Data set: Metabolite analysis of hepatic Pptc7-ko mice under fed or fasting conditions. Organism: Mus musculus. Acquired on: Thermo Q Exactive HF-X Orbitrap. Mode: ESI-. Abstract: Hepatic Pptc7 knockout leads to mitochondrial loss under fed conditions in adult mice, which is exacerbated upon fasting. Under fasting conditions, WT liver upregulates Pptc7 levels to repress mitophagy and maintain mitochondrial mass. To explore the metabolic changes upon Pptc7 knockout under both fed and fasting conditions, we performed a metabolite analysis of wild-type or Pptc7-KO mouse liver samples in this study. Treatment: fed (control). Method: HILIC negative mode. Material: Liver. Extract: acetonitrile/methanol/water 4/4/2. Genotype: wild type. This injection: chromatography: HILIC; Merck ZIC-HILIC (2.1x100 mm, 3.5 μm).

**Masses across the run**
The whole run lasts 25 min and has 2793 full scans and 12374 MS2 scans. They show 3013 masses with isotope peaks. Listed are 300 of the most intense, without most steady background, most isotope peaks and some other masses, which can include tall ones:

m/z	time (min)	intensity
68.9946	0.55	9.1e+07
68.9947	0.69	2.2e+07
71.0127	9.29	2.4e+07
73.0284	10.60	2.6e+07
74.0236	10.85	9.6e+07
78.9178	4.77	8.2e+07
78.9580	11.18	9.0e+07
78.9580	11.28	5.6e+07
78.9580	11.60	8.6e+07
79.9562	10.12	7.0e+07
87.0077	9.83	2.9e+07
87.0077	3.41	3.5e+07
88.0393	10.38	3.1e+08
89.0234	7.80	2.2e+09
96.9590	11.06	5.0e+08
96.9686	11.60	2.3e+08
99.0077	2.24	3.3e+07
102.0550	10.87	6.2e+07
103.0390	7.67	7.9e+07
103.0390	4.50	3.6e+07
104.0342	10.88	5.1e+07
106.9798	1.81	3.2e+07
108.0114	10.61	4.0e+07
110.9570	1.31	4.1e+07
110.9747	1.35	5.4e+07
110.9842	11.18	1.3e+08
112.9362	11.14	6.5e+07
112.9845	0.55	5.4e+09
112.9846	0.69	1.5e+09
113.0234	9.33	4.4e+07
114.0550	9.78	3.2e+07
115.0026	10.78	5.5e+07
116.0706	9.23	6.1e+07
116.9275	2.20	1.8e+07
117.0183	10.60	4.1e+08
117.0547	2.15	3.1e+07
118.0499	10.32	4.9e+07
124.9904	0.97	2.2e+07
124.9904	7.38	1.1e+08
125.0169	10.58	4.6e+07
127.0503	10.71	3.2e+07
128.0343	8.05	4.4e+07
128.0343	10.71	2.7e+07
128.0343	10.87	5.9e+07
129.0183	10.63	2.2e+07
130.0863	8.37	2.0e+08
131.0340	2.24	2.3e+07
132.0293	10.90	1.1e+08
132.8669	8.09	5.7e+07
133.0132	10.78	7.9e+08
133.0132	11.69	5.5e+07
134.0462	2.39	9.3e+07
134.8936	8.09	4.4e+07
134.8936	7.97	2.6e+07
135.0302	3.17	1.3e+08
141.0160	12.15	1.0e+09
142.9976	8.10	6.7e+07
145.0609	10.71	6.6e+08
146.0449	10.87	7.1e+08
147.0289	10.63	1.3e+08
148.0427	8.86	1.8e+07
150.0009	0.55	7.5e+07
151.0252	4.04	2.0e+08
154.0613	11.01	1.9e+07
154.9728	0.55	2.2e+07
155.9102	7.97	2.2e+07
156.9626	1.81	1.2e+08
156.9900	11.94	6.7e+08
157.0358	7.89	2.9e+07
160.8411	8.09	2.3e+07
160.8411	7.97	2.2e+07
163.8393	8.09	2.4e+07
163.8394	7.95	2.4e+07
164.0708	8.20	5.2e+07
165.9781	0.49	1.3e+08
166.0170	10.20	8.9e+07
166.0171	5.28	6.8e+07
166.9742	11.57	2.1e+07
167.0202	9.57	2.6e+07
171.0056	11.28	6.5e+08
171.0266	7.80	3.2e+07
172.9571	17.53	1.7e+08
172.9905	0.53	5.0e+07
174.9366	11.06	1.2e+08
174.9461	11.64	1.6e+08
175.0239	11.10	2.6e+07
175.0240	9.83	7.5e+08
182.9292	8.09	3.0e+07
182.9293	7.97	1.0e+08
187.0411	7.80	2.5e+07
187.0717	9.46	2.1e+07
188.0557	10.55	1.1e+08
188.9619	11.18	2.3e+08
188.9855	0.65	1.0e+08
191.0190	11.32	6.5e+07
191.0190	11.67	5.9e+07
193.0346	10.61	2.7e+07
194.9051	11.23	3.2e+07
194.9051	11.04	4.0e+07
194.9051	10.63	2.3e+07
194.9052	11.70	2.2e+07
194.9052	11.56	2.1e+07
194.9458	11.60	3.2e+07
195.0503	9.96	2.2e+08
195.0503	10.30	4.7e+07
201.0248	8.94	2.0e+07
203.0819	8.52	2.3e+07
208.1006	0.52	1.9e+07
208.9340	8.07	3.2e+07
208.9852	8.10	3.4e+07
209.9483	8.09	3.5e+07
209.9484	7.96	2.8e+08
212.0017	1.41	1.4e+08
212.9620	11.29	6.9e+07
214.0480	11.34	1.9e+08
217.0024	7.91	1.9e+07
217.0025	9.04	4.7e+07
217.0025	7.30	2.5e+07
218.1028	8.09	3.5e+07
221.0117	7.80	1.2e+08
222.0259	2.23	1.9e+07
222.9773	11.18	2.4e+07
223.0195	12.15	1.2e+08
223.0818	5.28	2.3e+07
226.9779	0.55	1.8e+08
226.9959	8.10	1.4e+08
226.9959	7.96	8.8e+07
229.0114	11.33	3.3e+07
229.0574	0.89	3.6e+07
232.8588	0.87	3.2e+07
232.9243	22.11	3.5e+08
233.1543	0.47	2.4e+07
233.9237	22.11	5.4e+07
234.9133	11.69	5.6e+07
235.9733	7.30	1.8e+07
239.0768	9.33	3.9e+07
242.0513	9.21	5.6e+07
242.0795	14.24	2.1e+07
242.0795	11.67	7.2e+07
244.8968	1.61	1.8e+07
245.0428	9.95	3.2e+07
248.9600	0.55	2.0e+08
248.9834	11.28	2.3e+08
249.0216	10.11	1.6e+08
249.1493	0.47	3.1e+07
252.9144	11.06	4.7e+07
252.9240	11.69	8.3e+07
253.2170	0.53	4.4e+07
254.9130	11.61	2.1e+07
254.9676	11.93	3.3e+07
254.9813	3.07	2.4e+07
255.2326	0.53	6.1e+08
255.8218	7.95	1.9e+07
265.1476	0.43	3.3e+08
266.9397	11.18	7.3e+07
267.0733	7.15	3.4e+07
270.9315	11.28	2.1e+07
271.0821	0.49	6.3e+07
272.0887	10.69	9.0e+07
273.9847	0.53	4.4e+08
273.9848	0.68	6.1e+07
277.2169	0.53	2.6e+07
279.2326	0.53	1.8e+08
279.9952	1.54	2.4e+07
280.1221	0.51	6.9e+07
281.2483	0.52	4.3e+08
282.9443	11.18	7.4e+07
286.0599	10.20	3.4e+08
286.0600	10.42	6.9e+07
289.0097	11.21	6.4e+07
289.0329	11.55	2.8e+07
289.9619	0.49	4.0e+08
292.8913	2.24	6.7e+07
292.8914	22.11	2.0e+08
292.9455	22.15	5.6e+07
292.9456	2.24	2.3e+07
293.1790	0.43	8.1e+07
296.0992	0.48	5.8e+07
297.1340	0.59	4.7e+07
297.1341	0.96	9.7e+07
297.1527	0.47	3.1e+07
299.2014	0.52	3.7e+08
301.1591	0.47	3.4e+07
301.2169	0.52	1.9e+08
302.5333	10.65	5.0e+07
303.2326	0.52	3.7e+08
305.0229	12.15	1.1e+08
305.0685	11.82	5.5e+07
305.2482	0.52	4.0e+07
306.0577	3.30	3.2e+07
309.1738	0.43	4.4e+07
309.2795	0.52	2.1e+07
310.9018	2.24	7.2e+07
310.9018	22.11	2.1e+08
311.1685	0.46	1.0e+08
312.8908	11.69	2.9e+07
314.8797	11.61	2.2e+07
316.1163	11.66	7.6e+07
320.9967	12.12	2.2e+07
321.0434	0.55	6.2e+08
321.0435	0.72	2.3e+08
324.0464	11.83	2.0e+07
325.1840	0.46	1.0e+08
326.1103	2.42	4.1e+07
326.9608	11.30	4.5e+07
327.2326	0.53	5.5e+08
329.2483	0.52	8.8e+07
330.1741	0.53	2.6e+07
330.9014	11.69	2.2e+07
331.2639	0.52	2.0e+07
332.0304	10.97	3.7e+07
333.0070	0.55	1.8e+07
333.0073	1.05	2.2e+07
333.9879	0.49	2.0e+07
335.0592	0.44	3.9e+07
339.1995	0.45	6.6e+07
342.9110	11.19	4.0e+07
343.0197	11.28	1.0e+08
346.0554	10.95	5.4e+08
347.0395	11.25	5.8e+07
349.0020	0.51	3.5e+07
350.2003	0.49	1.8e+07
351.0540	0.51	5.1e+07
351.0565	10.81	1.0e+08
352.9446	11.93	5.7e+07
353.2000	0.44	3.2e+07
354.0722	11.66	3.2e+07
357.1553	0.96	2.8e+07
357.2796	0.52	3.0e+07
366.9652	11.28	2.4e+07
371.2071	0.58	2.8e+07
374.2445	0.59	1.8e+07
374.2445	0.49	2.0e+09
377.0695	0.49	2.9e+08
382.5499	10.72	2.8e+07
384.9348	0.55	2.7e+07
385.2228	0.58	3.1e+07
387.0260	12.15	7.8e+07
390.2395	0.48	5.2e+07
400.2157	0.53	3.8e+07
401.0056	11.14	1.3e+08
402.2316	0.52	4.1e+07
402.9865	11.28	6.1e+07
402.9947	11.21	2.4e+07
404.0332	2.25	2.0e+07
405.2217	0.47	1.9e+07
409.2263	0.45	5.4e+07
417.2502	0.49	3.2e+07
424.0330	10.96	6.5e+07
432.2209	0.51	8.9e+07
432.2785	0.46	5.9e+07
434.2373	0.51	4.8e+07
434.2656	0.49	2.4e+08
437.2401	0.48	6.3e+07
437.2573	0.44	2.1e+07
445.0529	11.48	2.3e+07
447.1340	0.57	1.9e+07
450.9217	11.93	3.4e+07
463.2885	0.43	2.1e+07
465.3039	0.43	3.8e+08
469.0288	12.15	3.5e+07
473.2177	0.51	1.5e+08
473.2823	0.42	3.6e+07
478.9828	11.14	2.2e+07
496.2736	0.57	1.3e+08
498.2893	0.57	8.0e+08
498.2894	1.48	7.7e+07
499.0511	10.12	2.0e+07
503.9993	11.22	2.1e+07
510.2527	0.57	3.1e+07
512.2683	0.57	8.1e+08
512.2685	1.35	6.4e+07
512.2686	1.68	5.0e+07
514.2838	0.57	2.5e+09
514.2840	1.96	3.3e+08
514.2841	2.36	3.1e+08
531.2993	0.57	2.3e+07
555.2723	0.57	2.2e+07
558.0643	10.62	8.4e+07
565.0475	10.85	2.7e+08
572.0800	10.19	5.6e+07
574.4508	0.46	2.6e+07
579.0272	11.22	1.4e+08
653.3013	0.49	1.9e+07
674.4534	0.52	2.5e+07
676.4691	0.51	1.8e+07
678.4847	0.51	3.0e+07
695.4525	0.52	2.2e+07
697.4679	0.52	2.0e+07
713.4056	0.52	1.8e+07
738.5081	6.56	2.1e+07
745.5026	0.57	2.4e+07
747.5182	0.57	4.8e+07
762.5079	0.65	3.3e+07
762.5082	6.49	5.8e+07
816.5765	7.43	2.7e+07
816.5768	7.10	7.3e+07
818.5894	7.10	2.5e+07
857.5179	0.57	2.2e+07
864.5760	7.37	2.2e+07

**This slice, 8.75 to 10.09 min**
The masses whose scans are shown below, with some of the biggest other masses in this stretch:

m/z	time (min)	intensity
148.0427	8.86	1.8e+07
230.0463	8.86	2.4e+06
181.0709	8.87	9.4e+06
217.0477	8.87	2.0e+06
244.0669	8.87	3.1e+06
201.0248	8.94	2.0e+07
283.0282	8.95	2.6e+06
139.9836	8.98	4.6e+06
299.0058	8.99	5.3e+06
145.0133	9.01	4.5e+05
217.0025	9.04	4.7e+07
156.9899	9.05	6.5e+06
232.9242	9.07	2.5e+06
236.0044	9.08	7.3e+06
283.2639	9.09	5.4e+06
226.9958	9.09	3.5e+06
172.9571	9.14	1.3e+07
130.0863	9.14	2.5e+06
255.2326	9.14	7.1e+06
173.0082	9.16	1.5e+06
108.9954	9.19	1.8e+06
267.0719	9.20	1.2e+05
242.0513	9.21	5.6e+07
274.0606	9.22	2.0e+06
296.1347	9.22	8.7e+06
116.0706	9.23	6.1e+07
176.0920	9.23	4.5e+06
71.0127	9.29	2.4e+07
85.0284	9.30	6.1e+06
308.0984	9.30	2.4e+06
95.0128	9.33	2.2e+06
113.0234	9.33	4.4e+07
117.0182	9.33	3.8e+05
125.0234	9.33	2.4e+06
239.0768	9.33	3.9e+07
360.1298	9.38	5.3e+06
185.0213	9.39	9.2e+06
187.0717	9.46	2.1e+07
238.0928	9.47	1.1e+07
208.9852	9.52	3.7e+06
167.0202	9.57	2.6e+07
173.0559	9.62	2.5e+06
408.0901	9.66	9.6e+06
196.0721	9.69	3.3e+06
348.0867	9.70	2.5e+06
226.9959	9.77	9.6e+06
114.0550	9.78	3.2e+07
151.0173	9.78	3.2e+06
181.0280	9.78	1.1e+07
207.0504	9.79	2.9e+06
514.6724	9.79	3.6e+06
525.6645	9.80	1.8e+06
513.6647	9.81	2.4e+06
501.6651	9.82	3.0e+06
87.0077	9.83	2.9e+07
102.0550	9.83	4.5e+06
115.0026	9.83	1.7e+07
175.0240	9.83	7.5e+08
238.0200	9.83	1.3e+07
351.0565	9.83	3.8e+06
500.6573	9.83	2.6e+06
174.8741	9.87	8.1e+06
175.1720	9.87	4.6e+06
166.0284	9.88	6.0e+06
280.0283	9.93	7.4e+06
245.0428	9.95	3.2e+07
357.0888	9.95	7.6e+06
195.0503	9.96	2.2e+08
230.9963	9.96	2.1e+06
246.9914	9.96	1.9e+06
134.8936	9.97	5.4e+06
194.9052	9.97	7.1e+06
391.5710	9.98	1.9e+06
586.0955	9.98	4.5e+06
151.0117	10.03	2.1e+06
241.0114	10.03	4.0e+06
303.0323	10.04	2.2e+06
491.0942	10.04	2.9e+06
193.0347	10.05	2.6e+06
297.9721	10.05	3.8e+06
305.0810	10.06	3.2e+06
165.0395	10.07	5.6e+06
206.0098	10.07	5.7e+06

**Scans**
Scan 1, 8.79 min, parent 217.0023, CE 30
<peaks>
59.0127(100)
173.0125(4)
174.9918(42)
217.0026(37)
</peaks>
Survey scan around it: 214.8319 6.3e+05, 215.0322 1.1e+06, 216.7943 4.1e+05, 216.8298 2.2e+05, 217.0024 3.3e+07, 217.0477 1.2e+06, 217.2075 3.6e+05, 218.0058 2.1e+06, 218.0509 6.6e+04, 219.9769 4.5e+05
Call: Candidate ion formulas, none certain: C4H11O6P2- 0.26. Losses from the precursor: C2H2O to 174.9918.

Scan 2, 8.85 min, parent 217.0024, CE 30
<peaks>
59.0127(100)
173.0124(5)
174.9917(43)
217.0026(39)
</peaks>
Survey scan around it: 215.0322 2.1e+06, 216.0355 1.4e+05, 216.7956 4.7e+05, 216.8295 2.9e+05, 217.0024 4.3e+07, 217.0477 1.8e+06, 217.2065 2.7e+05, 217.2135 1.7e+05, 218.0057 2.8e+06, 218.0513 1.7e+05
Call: Candidate ion formulas, none certain: C4H11O6P2- 0.38; C5H5N4O4S- 0.12. Losses from the precursor: C2H2O to 174.9917.

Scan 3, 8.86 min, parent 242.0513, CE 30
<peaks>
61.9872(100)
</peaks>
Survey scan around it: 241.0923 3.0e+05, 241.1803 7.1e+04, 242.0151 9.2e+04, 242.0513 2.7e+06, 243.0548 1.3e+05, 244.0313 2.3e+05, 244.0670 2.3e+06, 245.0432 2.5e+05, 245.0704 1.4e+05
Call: Tentative composition C6H12NO9-. A better scan would help confirm this. (p = 0.72)

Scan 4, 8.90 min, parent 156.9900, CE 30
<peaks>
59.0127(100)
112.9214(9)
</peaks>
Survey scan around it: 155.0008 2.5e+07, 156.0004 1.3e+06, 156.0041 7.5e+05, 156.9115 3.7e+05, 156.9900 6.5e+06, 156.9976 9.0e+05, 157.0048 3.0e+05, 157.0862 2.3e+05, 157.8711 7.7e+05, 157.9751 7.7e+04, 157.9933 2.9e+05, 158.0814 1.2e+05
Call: Losses from the precursor: H3PO4 to 59.0127.

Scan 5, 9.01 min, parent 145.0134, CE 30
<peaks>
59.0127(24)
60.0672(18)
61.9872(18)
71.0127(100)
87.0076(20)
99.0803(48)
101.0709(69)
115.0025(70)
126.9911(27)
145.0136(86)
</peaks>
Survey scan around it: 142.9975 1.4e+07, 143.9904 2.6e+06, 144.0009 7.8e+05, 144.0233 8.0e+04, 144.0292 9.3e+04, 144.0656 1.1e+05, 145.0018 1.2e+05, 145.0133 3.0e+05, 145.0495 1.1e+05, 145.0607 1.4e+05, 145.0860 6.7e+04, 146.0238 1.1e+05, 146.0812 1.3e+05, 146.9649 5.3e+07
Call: Tentative composition C5H5O5-. (p = 0.84) The spectrum may be mixed.
Annotated peaks:
  145.0136 C5H5O5- precursor
  115.0025 C4H3O4-
  87.0076 C3H3O3-
  71.0127 C3H3O2-
  59.0127 C2H3O2-

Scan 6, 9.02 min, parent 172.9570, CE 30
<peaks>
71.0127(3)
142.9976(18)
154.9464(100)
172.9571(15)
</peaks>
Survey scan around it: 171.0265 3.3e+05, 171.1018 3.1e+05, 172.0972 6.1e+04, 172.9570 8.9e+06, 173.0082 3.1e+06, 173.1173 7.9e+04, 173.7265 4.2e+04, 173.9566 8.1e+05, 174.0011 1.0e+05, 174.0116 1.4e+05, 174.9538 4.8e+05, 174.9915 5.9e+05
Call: Reads as inorganic or metal-containing ion. (p = 0.80)

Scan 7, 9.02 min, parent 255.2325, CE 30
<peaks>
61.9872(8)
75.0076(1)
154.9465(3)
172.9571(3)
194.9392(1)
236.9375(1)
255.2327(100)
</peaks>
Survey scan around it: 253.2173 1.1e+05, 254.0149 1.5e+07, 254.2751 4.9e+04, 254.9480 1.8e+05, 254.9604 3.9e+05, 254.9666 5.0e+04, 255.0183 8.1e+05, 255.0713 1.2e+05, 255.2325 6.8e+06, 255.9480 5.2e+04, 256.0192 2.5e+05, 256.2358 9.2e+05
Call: Composition C16H31O2-; not identified further. A better scan would help confirm this.

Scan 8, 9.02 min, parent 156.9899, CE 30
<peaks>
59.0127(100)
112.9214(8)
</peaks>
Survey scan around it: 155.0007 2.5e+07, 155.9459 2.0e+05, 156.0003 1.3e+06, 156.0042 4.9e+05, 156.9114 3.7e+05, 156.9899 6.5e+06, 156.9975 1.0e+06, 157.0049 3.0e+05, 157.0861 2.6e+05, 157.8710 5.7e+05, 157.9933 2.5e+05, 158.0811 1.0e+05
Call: Losses from the precursor: H3PO4 to 59.0127.

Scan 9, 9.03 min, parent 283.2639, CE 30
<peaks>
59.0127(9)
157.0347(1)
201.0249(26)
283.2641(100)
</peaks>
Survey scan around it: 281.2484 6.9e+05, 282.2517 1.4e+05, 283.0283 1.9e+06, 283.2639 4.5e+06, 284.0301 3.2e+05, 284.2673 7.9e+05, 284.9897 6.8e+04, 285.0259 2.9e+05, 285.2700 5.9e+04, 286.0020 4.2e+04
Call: Tentative composition C18H35O2-.

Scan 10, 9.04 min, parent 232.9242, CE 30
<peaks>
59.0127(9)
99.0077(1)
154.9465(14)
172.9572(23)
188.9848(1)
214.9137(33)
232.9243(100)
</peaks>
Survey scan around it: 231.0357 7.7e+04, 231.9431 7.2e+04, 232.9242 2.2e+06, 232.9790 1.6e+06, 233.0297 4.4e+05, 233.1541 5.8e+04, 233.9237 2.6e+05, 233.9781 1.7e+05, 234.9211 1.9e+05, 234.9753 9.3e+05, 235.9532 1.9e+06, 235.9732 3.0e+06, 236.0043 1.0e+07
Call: Reads as inorganic or metal-containing ion. A better scan would help confirm this. (p = 0.78)

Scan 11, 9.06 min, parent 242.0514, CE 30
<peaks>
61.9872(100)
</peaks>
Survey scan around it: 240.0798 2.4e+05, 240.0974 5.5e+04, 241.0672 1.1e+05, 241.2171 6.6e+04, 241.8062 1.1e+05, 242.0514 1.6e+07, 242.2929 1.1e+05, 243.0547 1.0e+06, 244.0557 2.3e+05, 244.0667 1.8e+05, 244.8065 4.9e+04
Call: Tentative composition C6H12NO9-. (p = 0.74)

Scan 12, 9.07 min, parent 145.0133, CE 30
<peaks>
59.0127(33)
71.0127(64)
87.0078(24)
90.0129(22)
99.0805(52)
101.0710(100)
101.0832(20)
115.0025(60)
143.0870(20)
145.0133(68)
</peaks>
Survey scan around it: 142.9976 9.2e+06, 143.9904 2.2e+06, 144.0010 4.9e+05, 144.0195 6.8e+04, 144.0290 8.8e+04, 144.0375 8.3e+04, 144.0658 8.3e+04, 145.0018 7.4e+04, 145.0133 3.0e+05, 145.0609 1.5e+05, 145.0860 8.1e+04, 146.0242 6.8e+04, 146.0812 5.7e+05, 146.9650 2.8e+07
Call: Tentative composition C5H5O5-. The spectrum may be mixed.

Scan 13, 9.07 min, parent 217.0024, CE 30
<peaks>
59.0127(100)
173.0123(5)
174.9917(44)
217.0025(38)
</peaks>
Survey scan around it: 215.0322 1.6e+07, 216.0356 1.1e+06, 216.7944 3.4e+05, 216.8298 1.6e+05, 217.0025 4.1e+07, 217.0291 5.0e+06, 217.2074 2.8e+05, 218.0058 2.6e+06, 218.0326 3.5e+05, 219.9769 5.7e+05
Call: Candidate ion formulas, none certain: C4H11O6P2- 0.20. Losses from the precursor: C2H2O to 174.9917.

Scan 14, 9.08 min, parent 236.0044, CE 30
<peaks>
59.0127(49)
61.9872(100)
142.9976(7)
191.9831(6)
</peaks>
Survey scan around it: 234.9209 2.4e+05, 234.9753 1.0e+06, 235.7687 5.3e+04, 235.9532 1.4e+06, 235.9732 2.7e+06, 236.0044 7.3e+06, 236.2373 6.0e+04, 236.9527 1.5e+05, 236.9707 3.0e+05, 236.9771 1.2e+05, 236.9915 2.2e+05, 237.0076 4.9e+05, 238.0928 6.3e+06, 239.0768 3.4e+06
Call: Candidate ion formulas, none certain: C6H6NO9- 0.73; C7H10NO4S2- 0.26. Under C6H6NO9-: assigned product ions: 142.9976 C5H3O5-, 59.0127 C2H3O2-.

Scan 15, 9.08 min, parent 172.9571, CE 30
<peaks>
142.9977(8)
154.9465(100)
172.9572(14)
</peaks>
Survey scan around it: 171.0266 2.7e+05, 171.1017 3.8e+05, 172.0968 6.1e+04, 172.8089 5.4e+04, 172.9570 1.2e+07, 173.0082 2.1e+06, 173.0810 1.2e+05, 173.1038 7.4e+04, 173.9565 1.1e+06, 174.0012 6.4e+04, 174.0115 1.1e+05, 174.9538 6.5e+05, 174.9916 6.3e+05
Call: Reads as inorganic or metal-containing ion. (p = 0.80)

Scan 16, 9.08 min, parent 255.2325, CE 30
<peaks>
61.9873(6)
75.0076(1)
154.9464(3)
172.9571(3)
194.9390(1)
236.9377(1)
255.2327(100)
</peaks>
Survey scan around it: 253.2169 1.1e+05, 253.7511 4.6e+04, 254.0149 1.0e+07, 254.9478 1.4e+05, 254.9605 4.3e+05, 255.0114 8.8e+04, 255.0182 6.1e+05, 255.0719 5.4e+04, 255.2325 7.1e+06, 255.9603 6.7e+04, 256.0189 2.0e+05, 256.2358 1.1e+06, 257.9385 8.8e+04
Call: Composition C16H31O2-; not identified further. A better scan would help confirm this.

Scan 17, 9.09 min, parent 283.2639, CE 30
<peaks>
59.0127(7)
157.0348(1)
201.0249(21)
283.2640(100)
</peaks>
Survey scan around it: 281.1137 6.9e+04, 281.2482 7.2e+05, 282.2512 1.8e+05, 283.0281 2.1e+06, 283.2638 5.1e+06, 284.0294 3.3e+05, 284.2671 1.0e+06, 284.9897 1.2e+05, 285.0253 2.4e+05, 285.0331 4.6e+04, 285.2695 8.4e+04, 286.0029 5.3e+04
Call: Tentative composition C18H35O2-.

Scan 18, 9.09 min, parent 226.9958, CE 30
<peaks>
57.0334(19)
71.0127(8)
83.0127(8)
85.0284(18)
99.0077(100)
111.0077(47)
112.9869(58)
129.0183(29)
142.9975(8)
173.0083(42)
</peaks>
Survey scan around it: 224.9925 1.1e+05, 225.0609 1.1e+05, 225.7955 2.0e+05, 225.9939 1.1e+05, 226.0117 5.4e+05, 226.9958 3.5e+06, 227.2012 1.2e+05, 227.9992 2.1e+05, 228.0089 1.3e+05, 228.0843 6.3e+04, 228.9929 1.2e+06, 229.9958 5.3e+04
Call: Ion C6H8ClO7-, likely [M-H]- of C6H9ClO7; structure open. (p = 0.81).
Annotated peaks:
  173.0083 C6H5O6-
  142.9975 C5H3O5-
  129.0183 C5H5O4-
  112.9869 C4HO4-
  111.0077 C5H3O3-
  99.0077 C4H3O3-
  85.0284 C4H5O2-
  83.0127 C4H3O2-
  71.0127 C3H3O2-
  57.0334 C3H5O-
Possible structures (probability):
  O=C1OC(C(O)CO)C2(O)OC12O as [M+Cl]- (0.08)
  5-[(1S)-1,2-dihydroxyethyl]-4-hydroperoxyoxolane-2,3-dione, O=C1OC(C(O)CO)C(OO)C1=O as [M+Cl]- (0.07)
  5-[(1S)-1,2-dihydroxyethyl]-3,3-dihydroxyoxolane-2,4-dione, O=C1OC(C(O)CO)C(=O)C1(O)O as [M+Cl]- (0.06)
  O=C(O)C(O)C(O)C(Cl)C(O)C(=O)O as [M-H]- (in silico) (0.04)
  other (0.75)

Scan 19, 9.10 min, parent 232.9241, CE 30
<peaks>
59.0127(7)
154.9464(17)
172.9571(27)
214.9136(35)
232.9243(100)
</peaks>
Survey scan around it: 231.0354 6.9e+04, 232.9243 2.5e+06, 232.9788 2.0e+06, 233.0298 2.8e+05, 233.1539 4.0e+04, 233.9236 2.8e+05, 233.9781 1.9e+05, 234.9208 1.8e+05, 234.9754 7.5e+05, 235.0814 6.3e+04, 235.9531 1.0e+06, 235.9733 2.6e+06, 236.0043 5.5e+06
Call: Reads as inorganic or metal-containing ion. A better scan would help confirm this. (p = 0.78)

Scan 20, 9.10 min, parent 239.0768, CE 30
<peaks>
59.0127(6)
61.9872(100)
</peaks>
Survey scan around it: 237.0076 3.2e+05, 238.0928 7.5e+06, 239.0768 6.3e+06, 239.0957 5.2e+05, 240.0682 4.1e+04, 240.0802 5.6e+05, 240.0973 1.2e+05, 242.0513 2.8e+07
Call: Composition C8H15O8-; not identified further. A better scan would help confirm this. Some main peaks are unassigned, so the spectrum may be mixed.

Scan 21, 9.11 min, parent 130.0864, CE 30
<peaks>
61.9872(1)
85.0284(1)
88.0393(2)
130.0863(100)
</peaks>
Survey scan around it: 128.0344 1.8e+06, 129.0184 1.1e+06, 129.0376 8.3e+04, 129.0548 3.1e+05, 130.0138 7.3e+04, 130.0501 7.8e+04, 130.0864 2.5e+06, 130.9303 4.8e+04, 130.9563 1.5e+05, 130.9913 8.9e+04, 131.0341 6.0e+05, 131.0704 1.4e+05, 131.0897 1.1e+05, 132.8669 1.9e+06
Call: Composition C6H12NO2-; not identified further. (p = 0.96). Class: Carboxylic acids and derivatives. A better scan would help confirm this.
Annotated peaks:
  130.0863 C6H12NO2- precursor
  88.0393 C3H6NO2-
  85.0284 C4H5O2-

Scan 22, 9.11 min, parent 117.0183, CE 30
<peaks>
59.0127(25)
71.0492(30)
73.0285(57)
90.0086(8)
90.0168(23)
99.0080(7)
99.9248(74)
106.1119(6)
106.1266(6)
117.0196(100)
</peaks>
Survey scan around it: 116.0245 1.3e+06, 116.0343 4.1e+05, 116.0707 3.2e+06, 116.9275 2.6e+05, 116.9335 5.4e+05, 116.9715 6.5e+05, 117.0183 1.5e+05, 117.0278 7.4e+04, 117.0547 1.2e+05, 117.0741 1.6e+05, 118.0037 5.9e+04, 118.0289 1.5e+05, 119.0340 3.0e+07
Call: Tentative composition C4H5O4-. This spectrum alone may not be enough to confirm it. The spectrum may be mixed.

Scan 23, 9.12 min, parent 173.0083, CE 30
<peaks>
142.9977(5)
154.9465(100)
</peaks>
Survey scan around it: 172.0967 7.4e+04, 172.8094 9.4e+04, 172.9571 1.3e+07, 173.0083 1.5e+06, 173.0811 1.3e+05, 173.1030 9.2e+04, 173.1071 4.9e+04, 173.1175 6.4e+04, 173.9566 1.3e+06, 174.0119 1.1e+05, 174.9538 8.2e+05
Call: Composition C6H5O6-; not identified further. A better scan would help confirm this. Some main peaks are unassigned, so the spectrum may be mixed. The spectrum may be mixed.

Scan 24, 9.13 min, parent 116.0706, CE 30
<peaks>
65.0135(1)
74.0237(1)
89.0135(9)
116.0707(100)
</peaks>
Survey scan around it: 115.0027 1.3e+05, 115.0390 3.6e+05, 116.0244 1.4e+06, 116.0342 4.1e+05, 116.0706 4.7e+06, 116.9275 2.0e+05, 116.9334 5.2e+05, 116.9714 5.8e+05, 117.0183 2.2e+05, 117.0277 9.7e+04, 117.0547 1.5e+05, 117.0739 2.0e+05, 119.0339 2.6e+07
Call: Tentative composition C5H10NO2-.

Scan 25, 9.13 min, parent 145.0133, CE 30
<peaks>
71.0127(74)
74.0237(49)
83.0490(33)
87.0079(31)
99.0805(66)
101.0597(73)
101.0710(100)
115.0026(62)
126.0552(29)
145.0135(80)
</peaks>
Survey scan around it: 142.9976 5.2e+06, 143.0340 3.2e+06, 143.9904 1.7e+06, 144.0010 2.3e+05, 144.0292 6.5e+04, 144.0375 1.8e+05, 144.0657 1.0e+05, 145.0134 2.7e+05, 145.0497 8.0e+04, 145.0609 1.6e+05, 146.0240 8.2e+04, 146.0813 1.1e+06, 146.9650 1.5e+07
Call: Tentative composition C5H5O5-. The spectrum may be mixed.

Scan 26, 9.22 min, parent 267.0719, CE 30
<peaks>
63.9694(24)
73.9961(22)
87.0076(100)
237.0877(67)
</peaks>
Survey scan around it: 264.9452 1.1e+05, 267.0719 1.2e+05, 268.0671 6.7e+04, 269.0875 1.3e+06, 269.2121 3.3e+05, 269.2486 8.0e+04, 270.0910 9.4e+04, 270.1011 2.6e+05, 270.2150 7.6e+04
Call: Composition C9H15O9-; not identified further.

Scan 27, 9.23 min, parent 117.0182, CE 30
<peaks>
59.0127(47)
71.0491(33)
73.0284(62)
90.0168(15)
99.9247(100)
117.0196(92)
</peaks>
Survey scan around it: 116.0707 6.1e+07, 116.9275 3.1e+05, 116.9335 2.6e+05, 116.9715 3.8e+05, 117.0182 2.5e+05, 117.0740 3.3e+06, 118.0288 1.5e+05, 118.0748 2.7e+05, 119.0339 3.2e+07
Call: Losses from the precursor: CO2 to 73.0284. The spectrum may be mixed.

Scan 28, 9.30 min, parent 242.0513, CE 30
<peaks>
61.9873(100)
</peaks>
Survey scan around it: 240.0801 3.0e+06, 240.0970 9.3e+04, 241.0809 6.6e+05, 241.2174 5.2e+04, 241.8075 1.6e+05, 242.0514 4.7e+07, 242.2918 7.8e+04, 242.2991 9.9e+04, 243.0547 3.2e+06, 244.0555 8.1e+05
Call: Tentative composition C6H12NO9-. (p = 0.74)

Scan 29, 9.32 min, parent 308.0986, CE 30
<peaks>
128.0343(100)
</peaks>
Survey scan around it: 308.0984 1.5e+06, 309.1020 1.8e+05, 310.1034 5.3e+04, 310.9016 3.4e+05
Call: Tentative composition C11H18NO9-. (p = 0.58).
Annotated peaks:
  128.0343 C5H6NO3-
Possible structures for C11H19NO9 [M-H]- (probability):
  NC(CCC(=O)OC1OC(CO)C(O)C(O)C1O)C(=O)O (0.14)
  NC(CCC(=O)OC(C=O)C(O)C(O)C(O)CO)C(=O)O (0.04)
  NC(CCC(=O)O)C(=O)OCC(O)C(O)C(O)C(O)C=O (0.03)
  other (0.79)

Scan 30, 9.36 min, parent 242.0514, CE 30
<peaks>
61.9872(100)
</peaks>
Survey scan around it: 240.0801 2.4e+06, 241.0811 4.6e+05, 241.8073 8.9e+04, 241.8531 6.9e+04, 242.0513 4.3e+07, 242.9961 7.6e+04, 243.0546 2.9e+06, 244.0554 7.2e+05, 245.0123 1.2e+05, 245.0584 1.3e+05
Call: Tentative composition C6H12NO9-. (p = 0.74)

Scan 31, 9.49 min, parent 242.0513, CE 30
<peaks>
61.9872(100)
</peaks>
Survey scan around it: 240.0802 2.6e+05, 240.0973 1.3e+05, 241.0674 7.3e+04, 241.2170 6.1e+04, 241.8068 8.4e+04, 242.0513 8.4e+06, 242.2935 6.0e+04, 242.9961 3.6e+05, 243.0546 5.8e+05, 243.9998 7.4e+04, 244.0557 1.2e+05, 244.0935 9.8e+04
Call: Tentative composition C6H12NO9-. A better scan would help confirm this. (p = 0.72)

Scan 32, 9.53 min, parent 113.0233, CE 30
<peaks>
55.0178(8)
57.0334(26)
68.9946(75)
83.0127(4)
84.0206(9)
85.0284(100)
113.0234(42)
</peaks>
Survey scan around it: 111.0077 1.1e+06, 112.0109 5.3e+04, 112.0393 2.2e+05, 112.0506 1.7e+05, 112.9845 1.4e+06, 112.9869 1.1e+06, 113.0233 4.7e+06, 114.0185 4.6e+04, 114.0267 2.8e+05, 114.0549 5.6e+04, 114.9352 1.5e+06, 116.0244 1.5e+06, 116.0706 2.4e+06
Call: Ion C5H5O3-, likely [M-H]- of C5H6O3; structure open. (p = 0.89).
Annotated peaks:
  113.0234 C5H5O3- precursor
  85.0284 C4H5O2-
  57.0334 C3H5O-
  55.0178 C3H3O-
Possible structures for C5H6O3 [M-H]- (probability):
  CC1=C(O)C(=O)CO1 (0.39)
  2-methyloxolane-3,4-dione, CC1OCC(=O)C1=O (0.06)
  3-hydroxy-2H-pyran-5-one, O=C1C=C(O)COC1 (0.04)
  other (0.51)

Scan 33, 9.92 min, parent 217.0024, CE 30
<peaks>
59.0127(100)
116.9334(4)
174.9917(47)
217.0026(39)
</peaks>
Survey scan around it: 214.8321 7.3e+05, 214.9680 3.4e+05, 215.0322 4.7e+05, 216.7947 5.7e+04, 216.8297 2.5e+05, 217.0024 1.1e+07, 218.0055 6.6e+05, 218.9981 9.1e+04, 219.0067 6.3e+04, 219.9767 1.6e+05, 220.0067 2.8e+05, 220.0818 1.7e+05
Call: Candidate ion formulas, none certain: C4H11O6P2- 0.25; C5H5N4O4S- 0.09. Losses from the precursor: C2H2O to 174.9917.

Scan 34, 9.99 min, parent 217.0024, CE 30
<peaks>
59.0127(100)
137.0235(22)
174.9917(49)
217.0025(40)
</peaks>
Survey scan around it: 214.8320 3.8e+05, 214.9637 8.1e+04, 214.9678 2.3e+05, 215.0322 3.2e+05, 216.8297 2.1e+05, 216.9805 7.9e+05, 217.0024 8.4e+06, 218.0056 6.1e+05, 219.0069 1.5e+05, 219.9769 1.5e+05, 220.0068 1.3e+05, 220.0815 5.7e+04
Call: Candidate ion formulas, none certain: C4H11O6P2- 0.26. Losses from the precursor: C2H2O to 174.9917.

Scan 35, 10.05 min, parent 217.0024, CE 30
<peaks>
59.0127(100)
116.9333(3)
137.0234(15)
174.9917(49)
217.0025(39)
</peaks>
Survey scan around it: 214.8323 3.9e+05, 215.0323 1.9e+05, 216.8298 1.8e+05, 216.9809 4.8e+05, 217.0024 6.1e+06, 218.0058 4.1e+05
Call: Candidate ion formulas, none certain: C4H11O6P2- 0.38. Losses from the precursor: C2H2O to 174.9917.

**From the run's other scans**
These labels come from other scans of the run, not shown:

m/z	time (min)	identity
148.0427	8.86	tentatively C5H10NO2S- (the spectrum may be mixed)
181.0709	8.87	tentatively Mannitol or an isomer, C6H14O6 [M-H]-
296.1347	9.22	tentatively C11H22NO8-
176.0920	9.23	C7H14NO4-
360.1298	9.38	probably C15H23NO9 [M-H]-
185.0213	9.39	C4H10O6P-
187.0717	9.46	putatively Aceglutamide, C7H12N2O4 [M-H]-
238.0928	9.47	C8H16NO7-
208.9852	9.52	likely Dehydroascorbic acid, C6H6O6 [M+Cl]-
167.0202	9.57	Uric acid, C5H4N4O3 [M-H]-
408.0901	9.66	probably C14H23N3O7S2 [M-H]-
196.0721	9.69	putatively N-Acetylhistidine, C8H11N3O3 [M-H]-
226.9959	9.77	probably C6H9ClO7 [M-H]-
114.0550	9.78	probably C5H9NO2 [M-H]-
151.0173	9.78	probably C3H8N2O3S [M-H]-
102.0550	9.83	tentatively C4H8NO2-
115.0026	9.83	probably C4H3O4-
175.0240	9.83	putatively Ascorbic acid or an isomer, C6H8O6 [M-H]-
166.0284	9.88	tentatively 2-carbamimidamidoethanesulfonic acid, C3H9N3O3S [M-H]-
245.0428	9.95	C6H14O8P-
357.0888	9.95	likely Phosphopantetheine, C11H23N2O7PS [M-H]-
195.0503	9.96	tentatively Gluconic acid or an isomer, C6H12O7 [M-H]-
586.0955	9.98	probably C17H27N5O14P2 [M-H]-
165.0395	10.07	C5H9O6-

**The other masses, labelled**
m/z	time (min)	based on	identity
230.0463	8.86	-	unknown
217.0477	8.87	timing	probably [M+Cl]- of the molecule that gives 181.0709 (tentatively Mannitol or an isomer)
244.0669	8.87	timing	probably [M+NO3]- of the molecule that gives 181.0709 (tentatively Mannitol or an isomer)
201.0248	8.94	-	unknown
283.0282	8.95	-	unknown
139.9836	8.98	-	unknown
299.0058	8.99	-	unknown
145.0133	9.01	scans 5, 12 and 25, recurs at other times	tentatively C5H5O5- (the spectrum may be mixed) (perhaps background, or a peak's tail)
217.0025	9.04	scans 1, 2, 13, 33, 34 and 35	unknown
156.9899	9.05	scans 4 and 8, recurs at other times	unknown (perhaps background, or a peak's tail)
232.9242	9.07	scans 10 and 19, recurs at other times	probably an inorganic or metal-containing ion (perhaps background, or a peak's tail)
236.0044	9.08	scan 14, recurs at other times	unknown (perhaps background, or a peak's tail)
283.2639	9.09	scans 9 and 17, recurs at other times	tentatively C18H35O2- (perhaps background, or a peak's tail)
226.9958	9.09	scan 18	probably C6H9ClO7 [M-H]-
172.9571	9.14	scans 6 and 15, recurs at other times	probably an inorganic or metal-containing ion (perhaps background, or a peak's tail)
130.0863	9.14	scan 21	probably C6H12NO2-
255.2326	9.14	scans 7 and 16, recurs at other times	probably C16H31O2- (perhaps background, or a peak's tail)
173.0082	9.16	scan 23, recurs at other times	probably C6H5O6- (the spectrum may be mixed) (perhaps background, or a peak's tail)
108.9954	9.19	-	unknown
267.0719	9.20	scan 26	probably C9H15O9-
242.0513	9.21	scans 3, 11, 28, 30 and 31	tentatively C6H12NO9-
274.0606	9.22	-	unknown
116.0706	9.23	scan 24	tentatively C5H10NO2-
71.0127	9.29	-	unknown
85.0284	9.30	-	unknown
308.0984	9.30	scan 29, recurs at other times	tentatively C11H18NO9- (perhaps background, or a peak's tail)
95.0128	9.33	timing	probably [M-H-H2O]- of the molecule that gives 113.0234 (C5H6O3)
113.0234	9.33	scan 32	probably C5H6O3 [M-H]-
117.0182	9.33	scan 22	tentatively C4H5O4- (the spectrum may be mixed)
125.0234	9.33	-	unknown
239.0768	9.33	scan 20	probably C8H15O8- (the spectrum may be mixed)
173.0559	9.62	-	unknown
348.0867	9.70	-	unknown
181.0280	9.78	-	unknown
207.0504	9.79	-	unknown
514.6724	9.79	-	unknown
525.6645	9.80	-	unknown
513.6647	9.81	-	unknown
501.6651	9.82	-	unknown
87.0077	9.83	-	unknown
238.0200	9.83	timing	probably [M+NO3]- of the molecule that gives 175.0240 (putatively Ascorbic acid or an isomer)
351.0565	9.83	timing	probably [2M-H]- of the molecule that gives 175.0240 (putatively Ascorbic acid or an isomer)
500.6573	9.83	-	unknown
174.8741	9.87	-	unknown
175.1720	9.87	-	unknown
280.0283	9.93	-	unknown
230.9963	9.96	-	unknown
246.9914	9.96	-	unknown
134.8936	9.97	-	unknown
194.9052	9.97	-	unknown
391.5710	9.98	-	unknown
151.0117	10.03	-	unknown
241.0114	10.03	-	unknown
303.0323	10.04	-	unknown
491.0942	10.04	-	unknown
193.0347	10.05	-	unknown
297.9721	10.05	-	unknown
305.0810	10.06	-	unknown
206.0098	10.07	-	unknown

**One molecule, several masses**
- At 8.87 min, 3 masses probably come from one molecule, tentatively Mannitol or an isomer (C6H14O6): 181.0709 [M-H]-, 217.0477 [M+Cl]- and 244.0669 [M+NO3]-.
- At 9.33 min, 2 masses probably come from one molecule, C5H6O3: 113.0234 [M-H]- and 95.0128 [M-H-H2O]-.
- At 9.83 min, 3 masses probably come from one molecule, putatively Ascorbic acid or an isomer (C6H8O6): 175.0240 [M-H]-, 238.0200 [M+NO3]- and 351.0565 [2M-H]-.